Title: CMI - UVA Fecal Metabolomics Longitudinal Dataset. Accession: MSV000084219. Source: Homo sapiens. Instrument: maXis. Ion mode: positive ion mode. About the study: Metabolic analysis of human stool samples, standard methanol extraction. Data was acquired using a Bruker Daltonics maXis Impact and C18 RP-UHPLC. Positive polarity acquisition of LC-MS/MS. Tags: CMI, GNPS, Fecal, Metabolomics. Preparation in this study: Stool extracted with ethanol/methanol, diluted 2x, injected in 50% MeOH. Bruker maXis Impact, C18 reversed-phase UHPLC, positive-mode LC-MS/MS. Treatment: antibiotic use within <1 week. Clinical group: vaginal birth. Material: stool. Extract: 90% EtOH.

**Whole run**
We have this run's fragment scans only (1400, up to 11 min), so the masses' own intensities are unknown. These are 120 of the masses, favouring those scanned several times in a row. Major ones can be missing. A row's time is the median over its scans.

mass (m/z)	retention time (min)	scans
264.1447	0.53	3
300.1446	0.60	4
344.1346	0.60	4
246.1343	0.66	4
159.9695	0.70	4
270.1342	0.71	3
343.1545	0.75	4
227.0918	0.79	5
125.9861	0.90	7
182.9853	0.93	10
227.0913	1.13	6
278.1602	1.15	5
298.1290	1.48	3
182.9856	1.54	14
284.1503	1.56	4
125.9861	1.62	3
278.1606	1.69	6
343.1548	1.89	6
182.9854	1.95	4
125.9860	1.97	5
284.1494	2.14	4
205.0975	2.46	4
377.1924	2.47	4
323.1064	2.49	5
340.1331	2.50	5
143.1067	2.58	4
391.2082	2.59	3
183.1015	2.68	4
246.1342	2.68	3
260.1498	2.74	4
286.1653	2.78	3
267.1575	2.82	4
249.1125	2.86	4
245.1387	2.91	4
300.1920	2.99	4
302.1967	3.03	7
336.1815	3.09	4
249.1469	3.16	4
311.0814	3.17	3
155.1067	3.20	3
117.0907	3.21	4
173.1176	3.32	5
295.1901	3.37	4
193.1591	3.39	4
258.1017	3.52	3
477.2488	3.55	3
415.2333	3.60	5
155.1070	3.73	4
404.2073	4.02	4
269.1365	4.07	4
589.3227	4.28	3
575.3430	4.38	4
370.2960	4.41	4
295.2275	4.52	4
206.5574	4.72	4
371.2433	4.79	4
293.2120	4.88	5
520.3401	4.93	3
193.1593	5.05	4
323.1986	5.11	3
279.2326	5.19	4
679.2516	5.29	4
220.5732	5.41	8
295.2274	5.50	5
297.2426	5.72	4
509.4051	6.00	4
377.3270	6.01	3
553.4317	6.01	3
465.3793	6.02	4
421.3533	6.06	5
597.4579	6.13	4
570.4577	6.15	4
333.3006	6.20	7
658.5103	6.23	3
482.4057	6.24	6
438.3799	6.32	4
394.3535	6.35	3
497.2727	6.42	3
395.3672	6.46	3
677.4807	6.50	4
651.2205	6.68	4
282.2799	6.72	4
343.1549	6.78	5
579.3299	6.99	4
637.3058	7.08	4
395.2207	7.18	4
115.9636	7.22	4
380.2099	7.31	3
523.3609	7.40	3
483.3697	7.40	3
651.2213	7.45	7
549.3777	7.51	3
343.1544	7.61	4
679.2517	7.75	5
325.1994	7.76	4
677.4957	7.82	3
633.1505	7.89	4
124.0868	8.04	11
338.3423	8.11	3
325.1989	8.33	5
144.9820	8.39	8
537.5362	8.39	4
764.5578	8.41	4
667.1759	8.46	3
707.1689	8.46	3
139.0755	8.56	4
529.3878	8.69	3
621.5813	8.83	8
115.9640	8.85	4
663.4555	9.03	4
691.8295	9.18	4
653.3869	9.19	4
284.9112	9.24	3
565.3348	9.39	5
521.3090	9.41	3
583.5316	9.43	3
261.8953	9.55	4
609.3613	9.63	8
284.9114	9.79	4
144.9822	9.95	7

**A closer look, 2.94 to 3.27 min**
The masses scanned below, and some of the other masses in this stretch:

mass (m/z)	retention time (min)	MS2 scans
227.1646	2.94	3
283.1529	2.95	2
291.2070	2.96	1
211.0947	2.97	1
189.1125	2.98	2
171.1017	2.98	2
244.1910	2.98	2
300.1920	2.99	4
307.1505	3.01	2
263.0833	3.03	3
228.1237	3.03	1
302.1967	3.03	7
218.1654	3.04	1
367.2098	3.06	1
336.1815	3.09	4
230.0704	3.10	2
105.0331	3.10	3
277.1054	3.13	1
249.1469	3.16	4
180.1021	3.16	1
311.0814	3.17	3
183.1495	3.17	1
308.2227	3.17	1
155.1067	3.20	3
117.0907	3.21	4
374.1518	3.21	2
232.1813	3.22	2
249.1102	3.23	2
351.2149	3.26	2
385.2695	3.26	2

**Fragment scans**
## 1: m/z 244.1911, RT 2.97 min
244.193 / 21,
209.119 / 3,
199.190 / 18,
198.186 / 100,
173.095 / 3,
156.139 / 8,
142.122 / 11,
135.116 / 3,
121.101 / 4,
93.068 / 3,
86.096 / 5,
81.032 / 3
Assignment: The ion is C13H26NO3+. A better scan would help confirm this.

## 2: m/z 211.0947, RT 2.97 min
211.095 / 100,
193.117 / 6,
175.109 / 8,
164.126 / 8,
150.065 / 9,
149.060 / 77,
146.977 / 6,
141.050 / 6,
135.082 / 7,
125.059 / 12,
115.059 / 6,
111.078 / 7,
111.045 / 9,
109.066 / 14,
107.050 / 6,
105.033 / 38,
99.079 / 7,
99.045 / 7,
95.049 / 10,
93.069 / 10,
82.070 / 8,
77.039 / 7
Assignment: Ion formula probably C9H16NaO4+. A better scan would help confirm this.

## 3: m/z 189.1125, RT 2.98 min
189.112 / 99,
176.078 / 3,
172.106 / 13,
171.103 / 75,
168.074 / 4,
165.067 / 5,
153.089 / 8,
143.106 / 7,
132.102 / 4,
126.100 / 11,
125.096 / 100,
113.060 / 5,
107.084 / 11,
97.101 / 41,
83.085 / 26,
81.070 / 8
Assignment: [M+H]+ of C9H16O4; best candidate, uncertain: Azelaic acid, O=C(O)CCCCCCCC(=O)O. Estimated probability 0.64. Likely class: Fatty Acyls. A better scan would help confirm this.
Candidates for C9H16O4 [M+H]+, with the chance of each:
Azelaic acid, O=C(O)CCCCCCCC(=O)O: 0.64
something else: 0.36
Peak assignments:
81.070 C6H9+
83.085 C6H11+
97.101 C7H13+ (C2H4O4 lost)
113.060 C6H9O2+ (C3H8O2 lost)
125.096 C8H13O+ (CH2O2 + H2O lost)
143.106 C8H15O2+ (CH2O2 lost)
189.112 C9H17O4+ (precursor)

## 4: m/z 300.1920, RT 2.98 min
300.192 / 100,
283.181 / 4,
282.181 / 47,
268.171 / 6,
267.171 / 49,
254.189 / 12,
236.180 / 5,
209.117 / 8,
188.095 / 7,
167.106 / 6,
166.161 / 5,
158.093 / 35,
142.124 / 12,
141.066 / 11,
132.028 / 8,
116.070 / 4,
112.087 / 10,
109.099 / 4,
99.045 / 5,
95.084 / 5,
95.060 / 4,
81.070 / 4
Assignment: Ion formula probably C14H26N3O4+. Estimated probability 0.65.
Peak assignments:
81.070 C6H9+
95.060 C5H7N2+
95.084 C7H11+
99.045 C5H7O2+
112.087 C5H10N3+
116.070 C5H10NO2+
141.066 C6H9N2O2+
158.093 C6H12N3O2+
167.106 C10H15O2+
209.117 C12H17O3+ (C2H9N3O lost)
282.181 C14H24N3O3+ (H2O lost)
300.192 C14H26N3O4+ (precursor)

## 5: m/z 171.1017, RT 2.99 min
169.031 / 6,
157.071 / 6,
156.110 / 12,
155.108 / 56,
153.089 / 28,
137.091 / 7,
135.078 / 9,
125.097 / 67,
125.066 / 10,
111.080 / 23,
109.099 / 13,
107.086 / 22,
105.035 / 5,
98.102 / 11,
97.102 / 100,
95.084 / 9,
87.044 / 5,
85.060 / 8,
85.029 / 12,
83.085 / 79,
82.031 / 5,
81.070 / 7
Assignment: Elutes with scan 3, and together they fit one molecule, C9H16O4, as [M+H]+ there and [M+H-H2O]+ here. That would make the ion C9H15O3+.
Peak assignments:
81.070 C6H9+ (C3H6O3 lost)
83.085 C6H11+ (C3H4O3 lost)
85.029 C4H5O2+ (C5H10O lost)
87.044 C4H7O2+ (C5H8O lost)
97.102 C7H13+ (C2H2O3 lost)
107.086 C8H11+ (CH2O2 + H2O lost)
111.080 C7H11O+ (C2H4O2 lost)
125.097 C8H13O+ (CH2O2 lost)

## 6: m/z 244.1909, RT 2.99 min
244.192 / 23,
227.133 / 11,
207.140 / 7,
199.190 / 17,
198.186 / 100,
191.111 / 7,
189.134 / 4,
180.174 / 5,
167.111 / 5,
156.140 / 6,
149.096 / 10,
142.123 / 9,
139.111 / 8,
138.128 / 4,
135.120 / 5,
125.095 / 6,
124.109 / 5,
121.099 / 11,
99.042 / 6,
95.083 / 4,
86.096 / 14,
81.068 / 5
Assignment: C13H26NO3+; most likely C13H25NO3 as [M+H]+. No structure assigned. Estimated probability 0.80. Likely class: Carboxylic acids and derivatives.
Peak assignments:
86.096 C5H12N+
138.128 C9H16N+
139.111 C9H15O+
142.123 C8H16NO+
149.096 C10H13O+
180.174 C12H22N+ (CH2O2 + H2O lost)
198.186 C12H24NO+ (CH2O2 lost)
244.192 C13H26NO3+ (precursor)

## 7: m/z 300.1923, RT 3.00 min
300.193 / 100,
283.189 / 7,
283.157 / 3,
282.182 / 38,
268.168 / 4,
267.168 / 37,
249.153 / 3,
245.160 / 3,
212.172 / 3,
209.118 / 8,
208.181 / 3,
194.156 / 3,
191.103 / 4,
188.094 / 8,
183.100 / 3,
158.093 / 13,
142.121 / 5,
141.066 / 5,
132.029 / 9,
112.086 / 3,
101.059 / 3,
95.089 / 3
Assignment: Ion formula probably C14H26N3O4+. Estimated probability 0.65.
Peak assignments:
101.059 C5H9O2+
112.086 C5H10N3+
132.029 C4H6NO4+
141.066 C6H9N2O2+
158.093 C6H12N3O2+
188.094 C11H12N2O+•
191.103 C7H15N2O4+
208.181 C12H22N3+ (C2H4O4 lost)
209.118 C12H17O3+ (C2H9N3O lost)
282.182 C14H24N3O3+ (H2O lost)
283.189 C14H25N3O3+•
300.193 C14H26N3O4+ (precursor)

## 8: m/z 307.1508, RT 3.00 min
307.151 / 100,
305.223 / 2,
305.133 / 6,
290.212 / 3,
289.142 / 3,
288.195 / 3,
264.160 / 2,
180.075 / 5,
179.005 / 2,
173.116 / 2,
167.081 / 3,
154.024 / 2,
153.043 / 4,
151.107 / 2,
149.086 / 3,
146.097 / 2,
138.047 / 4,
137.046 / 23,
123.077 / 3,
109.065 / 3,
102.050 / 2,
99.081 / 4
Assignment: Ion formula probably C15H24NaO5+. A better scan would help confirm this.

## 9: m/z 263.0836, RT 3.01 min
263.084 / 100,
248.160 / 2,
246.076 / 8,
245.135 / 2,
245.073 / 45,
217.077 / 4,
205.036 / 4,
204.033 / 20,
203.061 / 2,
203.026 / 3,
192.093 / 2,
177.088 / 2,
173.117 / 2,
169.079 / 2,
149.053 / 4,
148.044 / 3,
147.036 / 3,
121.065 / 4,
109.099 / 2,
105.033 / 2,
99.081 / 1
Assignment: Ion formula probably C13H12FN2O3+. A better scan would help confirm this.

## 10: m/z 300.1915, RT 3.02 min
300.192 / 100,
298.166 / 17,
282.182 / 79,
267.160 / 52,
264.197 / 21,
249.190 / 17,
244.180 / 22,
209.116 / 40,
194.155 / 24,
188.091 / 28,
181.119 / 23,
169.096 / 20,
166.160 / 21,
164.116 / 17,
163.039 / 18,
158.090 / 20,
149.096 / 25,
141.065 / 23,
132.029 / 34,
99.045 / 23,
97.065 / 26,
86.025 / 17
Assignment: Low-mass fragments fit 149.096 C10H13O+, 141.065 C6H9N2O2+, 99.045 C5H7O2+, 97.065 C6H9O+.

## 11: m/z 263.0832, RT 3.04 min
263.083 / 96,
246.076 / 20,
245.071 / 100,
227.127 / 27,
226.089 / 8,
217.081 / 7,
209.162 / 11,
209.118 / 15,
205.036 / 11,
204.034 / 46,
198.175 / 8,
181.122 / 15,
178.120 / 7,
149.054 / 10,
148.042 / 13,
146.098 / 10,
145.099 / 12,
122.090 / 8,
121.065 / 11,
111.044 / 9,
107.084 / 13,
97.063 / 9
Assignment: C13H12FN2O3+; most likely C13H11FN2O3 as [M+H]+. No structure assigned. Estimated probability 0.75.
Candidates for C13H11FN2O3 [M+H]+, with the chance of each:
Nc1cc2c(cc1F)c(=O)c(C(=O)O)cn2C1CC1: 0.38
Nc1c(F)ccc2c1c(=O)c(C(=O)O)cn2C1CC1: 0.06
something else: 0.56
Peak assignments:
111.044 C6H7O2+
148.042 C8H5FN2+•
204.034 C10H5FN2O2+•
245.071 C13H10FN2O2+ (H2O lost)
263.083 C13H12FN2O3+ (precursor)

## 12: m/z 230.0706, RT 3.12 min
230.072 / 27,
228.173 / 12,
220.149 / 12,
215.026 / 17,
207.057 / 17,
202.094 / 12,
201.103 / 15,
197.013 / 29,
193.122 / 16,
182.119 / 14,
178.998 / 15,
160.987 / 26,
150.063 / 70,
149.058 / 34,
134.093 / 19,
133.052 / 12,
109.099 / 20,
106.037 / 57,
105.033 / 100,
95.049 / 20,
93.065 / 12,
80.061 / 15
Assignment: Not annotated.

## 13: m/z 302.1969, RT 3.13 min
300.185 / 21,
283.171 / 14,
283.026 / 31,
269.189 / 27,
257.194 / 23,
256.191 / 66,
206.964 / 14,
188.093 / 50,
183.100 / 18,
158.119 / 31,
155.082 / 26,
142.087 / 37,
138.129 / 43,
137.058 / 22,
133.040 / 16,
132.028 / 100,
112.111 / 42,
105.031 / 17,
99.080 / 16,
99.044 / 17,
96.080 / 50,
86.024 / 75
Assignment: C15H28NO5+; most likely C15H27NO5 as [M+H]+. No structure assigned.

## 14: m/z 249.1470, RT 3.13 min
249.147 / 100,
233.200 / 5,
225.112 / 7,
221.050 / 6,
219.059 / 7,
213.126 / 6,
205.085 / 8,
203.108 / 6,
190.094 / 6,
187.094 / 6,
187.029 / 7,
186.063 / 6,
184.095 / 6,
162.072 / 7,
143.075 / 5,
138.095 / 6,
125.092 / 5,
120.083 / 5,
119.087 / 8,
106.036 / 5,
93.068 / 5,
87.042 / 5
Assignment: Ion formula probably C15H21O3+. A better scan would help confirm this.

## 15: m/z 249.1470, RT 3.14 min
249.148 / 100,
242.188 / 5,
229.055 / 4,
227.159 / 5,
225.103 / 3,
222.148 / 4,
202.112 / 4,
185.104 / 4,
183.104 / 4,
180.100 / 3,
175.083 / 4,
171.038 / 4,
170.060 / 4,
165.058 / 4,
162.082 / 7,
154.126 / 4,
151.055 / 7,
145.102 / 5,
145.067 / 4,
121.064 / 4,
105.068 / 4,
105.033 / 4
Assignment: Ion formula probably C15H21O3+. A better scan would help confirm this.

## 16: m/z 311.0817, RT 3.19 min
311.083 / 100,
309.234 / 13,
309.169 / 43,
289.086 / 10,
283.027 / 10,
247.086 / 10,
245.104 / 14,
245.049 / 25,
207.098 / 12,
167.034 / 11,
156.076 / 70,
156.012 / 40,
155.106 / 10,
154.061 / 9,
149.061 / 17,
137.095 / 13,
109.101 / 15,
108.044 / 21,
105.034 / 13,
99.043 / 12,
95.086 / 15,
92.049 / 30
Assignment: Low-mass fragments fit 156.076 C6H10N3O2+, 109.101 C8H13+, 108.044 C6H6NO+, 95.086 C7H11+, 92.049 C6H6N+.

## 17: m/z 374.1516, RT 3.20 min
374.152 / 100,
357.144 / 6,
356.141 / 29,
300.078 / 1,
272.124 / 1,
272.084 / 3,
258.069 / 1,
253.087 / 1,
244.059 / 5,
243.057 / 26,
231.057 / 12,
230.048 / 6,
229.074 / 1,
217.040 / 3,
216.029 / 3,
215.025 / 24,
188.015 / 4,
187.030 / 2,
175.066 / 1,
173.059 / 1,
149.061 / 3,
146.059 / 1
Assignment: Tentatively N-acetylciprofloxacin, CC(=O)N1CCN(c2cc3c(cc2F)c(=O)c(C(=O)O)cn3C2CC2)CC1 or a related isomer (C19H20FN3O4, [M+H]+). Estimated probability 0.51. Likely class: Quinolines and derivatives.
Candidates for C19H20FN3O4 [M+H]+, with the chance of each:
N-acetylciprofloxacin, CC(=O)N1CCN(c2cc3c(cc2F)c(=O)c(C(=O)O)cn3C2CC2)CC1: 0.39
something else: 0.61
Peak assignments:
149.061 C6H10FO3+
217.040 C11H6FN2O2+
230.048 C12H7FN2O2+•
231.057 C12H8FN2O2+
243.057 C13H8FN2O2+
258.069 C18H9FN+
300.078 C15H11FN3O3+ (C4H10O lost)
356.141 C19H19FN3O3+ (H2O lost)
374.152 C19H21FN3O4+ (precursor)

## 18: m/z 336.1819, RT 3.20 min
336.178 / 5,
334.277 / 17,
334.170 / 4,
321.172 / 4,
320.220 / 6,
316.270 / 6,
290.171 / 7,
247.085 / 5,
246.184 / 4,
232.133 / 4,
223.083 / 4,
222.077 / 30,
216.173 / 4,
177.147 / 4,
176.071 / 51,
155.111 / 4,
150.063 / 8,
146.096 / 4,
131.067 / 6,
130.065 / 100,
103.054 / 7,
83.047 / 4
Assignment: C18H26NO5+; most likely C18H25NO5 as [M+H]+. No structure assigned. Estimated probability 0.77.
Candidates for C18H25NO5 [M+H]+, with the chance of each:
CCCCCC(=O)CC(NC(Cc1ccccc1)C(=O)O)C(=O)O (in silico): 0.13
something else: 0.87
Peak assignments:
103.054 C8H7+
130.065 C9H8N+
176.071 C10H10NO2+
246.184 C16H24NO+ (C2H2O4 lost)
336.178 C18H26NO5+ (precursor)

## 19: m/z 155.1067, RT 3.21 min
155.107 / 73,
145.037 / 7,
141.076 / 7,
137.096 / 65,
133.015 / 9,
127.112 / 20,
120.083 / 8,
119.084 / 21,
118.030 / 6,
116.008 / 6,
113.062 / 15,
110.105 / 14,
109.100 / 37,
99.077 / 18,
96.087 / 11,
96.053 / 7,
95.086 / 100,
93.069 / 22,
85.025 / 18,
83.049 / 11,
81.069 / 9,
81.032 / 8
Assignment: C9H15O2+; most likely C9H14O2 as [M+H]+. No structure assigned. Estimated probability 0.92. Likely class: Lactones. A better scan would help confirm this.
Candidates for C9H14O2 [M+H]+, with the chance of each:
Octahydrocoumarin, trans-(-)-, O=C1CCC2CCCCC2O1: 0.30
5-pent-1-enyloxolan-2-one, CCCC=CC1CCC(=O)O1: 0.16
5-(3-methylbut-1-enyl)oxolan-2-one, CC(C)C=CC1CCC(=O)O1: 0.04
5-(2,2-dimethylcyclopropyl)oxolan-2-one, CC1(C)CC1C1CCC(=O)O1: 0.03
something else: 0.47
Peak assignments:
81.069 C6H9+ (C3H6O2 lost)
83.049 C5H7O+ (C4H8O lost)
93.069 C7H9+ (C2H6O2 lost)
95.086 C7H11+ (C2H4O2 lost)
109.100 C8H13+ (CH2O2 lost)
127.112 C8H15O+ (CO lost)
137.096 C9H13O+ (H2O lost)
155.107 C9H15O2+ (precursor)

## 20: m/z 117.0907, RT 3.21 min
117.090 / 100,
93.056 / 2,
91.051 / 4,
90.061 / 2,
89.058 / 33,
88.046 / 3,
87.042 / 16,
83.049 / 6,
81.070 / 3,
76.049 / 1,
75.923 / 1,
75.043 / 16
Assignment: The ion is C6H13O2+. A better scan would help confirm this.

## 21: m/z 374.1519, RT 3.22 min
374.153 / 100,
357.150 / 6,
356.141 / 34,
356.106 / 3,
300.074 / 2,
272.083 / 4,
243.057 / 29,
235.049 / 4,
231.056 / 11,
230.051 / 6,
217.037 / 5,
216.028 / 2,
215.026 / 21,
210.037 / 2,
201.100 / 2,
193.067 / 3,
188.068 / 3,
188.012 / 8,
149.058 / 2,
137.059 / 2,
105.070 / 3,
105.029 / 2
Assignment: Tentatively N-acetylciprofloxacin, CC(=O)N1CCN(c2cc3c(cc2F)c(=O)c(C(=O)O)cn3C2CC2)CC1 or a related isomer (C19H20FN3O4, [M+H]+). Estimated probability 0.51. Likely class: Quinolines and derivatives.
Candidates for C19H20FN3O4 [M+H]+, with the chance of each:
N-acetylciprofloxacin, CC(=O)N1CCN(c2cc3c(cc2F)c(=O)c(C(=O)O)cn3C2CC2)CC1: 0.39
something else: 0.61
Peak assignments:
105.029 C2H5N2O3+
137.059 C8H9O2+
193.067 C11H10FO2+
217.037 C11H7NO4+•
231.056 C12H8FN2O2+
243.057 C13H8FN2O2+
356.141 C19H19FN3O3+ (H2O lost)
374.153 C19H21FN3O4+ (precursor)

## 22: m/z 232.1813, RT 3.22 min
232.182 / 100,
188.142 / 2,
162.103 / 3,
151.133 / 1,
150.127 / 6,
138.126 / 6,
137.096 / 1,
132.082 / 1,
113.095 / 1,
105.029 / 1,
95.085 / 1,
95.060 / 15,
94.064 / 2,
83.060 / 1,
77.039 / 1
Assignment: C14H22N3+; most likely C14H21N3 as [M+H]+. No structure assigned. Estimated probability 0.83.
Peak assignments:
94.064 C6H8N+
95.060 C5H7N2+
95.085 C7H11+
138.126 C9H16N+ (C5H6N2 lost)
150.127 C10H16N+ (C4H6N2 lost)
188.142 C13H18N+ (CH4N2 lost)
232.182 C14H22N3+ (precursor)

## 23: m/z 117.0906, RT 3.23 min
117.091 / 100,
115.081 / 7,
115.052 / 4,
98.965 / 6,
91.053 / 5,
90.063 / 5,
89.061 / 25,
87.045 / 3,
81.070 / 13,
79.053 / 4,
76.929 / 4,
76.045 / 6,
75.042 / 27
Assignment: The ion is C6H13O2+. A better scan would help confirm this.

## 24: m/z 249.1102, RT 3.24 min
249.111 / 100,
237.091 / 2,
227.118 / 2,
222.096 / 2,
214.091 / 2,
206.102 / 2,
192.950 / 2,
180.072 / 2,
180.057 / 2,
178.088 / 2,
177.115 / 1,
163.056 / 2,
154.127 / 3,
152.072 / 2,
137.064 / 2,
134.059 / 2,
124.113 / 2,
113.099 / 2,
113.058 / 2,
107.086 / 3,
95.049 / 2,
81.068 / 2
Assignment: Ion formula probably C12H18NaO4+. A better scan would help confirm this.

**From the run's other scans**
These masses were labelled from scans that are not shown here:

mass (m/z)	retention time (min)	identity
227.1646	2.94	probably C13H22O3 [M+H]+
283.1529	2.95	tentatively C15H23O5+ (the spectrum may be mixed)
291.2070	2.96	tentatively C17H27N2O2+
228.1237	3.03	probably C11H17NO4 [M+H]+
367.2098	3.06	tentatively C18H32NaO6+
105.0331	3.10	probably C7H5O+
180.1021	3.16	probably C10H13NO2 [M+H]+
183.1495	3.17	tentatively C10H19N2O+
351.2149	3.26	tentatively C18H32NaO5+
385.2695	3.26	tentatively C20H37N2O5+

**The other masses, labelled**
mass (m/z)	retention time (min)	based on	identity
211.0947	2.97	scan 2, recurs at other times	tentatively C9H16NaO4+ (perhaps background, or a peak's tail)
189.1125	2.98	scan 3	tentatively Azelaic acid, C9H16O4 [M+H]+
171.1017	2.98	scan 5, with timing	probably [M+H-H2O]+ of the molecule that gives 189.1125 (tentatively Azelaic acid)
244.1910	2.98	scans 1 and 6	probably C13H25NO3 [M+H]+
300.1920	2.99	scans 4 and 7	tentatively C14H26N3O4+
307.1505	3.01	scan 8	tentatively C15H24NaO5+
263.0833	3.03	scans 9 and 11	probably C13H11FN2O3 [M+H]+
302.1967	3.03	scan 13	probably C15H27NO5 [M+H]+
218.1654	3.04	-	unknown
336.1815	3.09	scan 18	probably C18H25NO5 [M+H]+
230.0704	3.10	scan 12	unknown
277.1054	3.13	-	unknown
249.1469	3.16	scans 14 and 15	tentatively C15H21O3+
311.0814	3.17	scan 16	unknown
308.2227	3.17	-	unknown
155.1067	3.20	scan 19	probably C9H14O2 [M+H]+
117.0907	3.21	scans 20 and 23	probably C6H13O2+
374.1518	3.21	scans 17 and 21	tentatively N-acetylciprofloxacin or an isomer, C19H20FN3O4 [M+H]+
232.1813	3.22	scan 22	probably C14H21N3 [M+H]+
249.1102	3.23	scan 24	tentatively C12H18NaO4+

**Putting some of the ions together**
- At 2.98 min, 2 masses probably come from one molecule, tentatively Azelaic acid (C9H16O4): 189.1125 [M+H]+ and 171.1017 [M+H-H2O]+.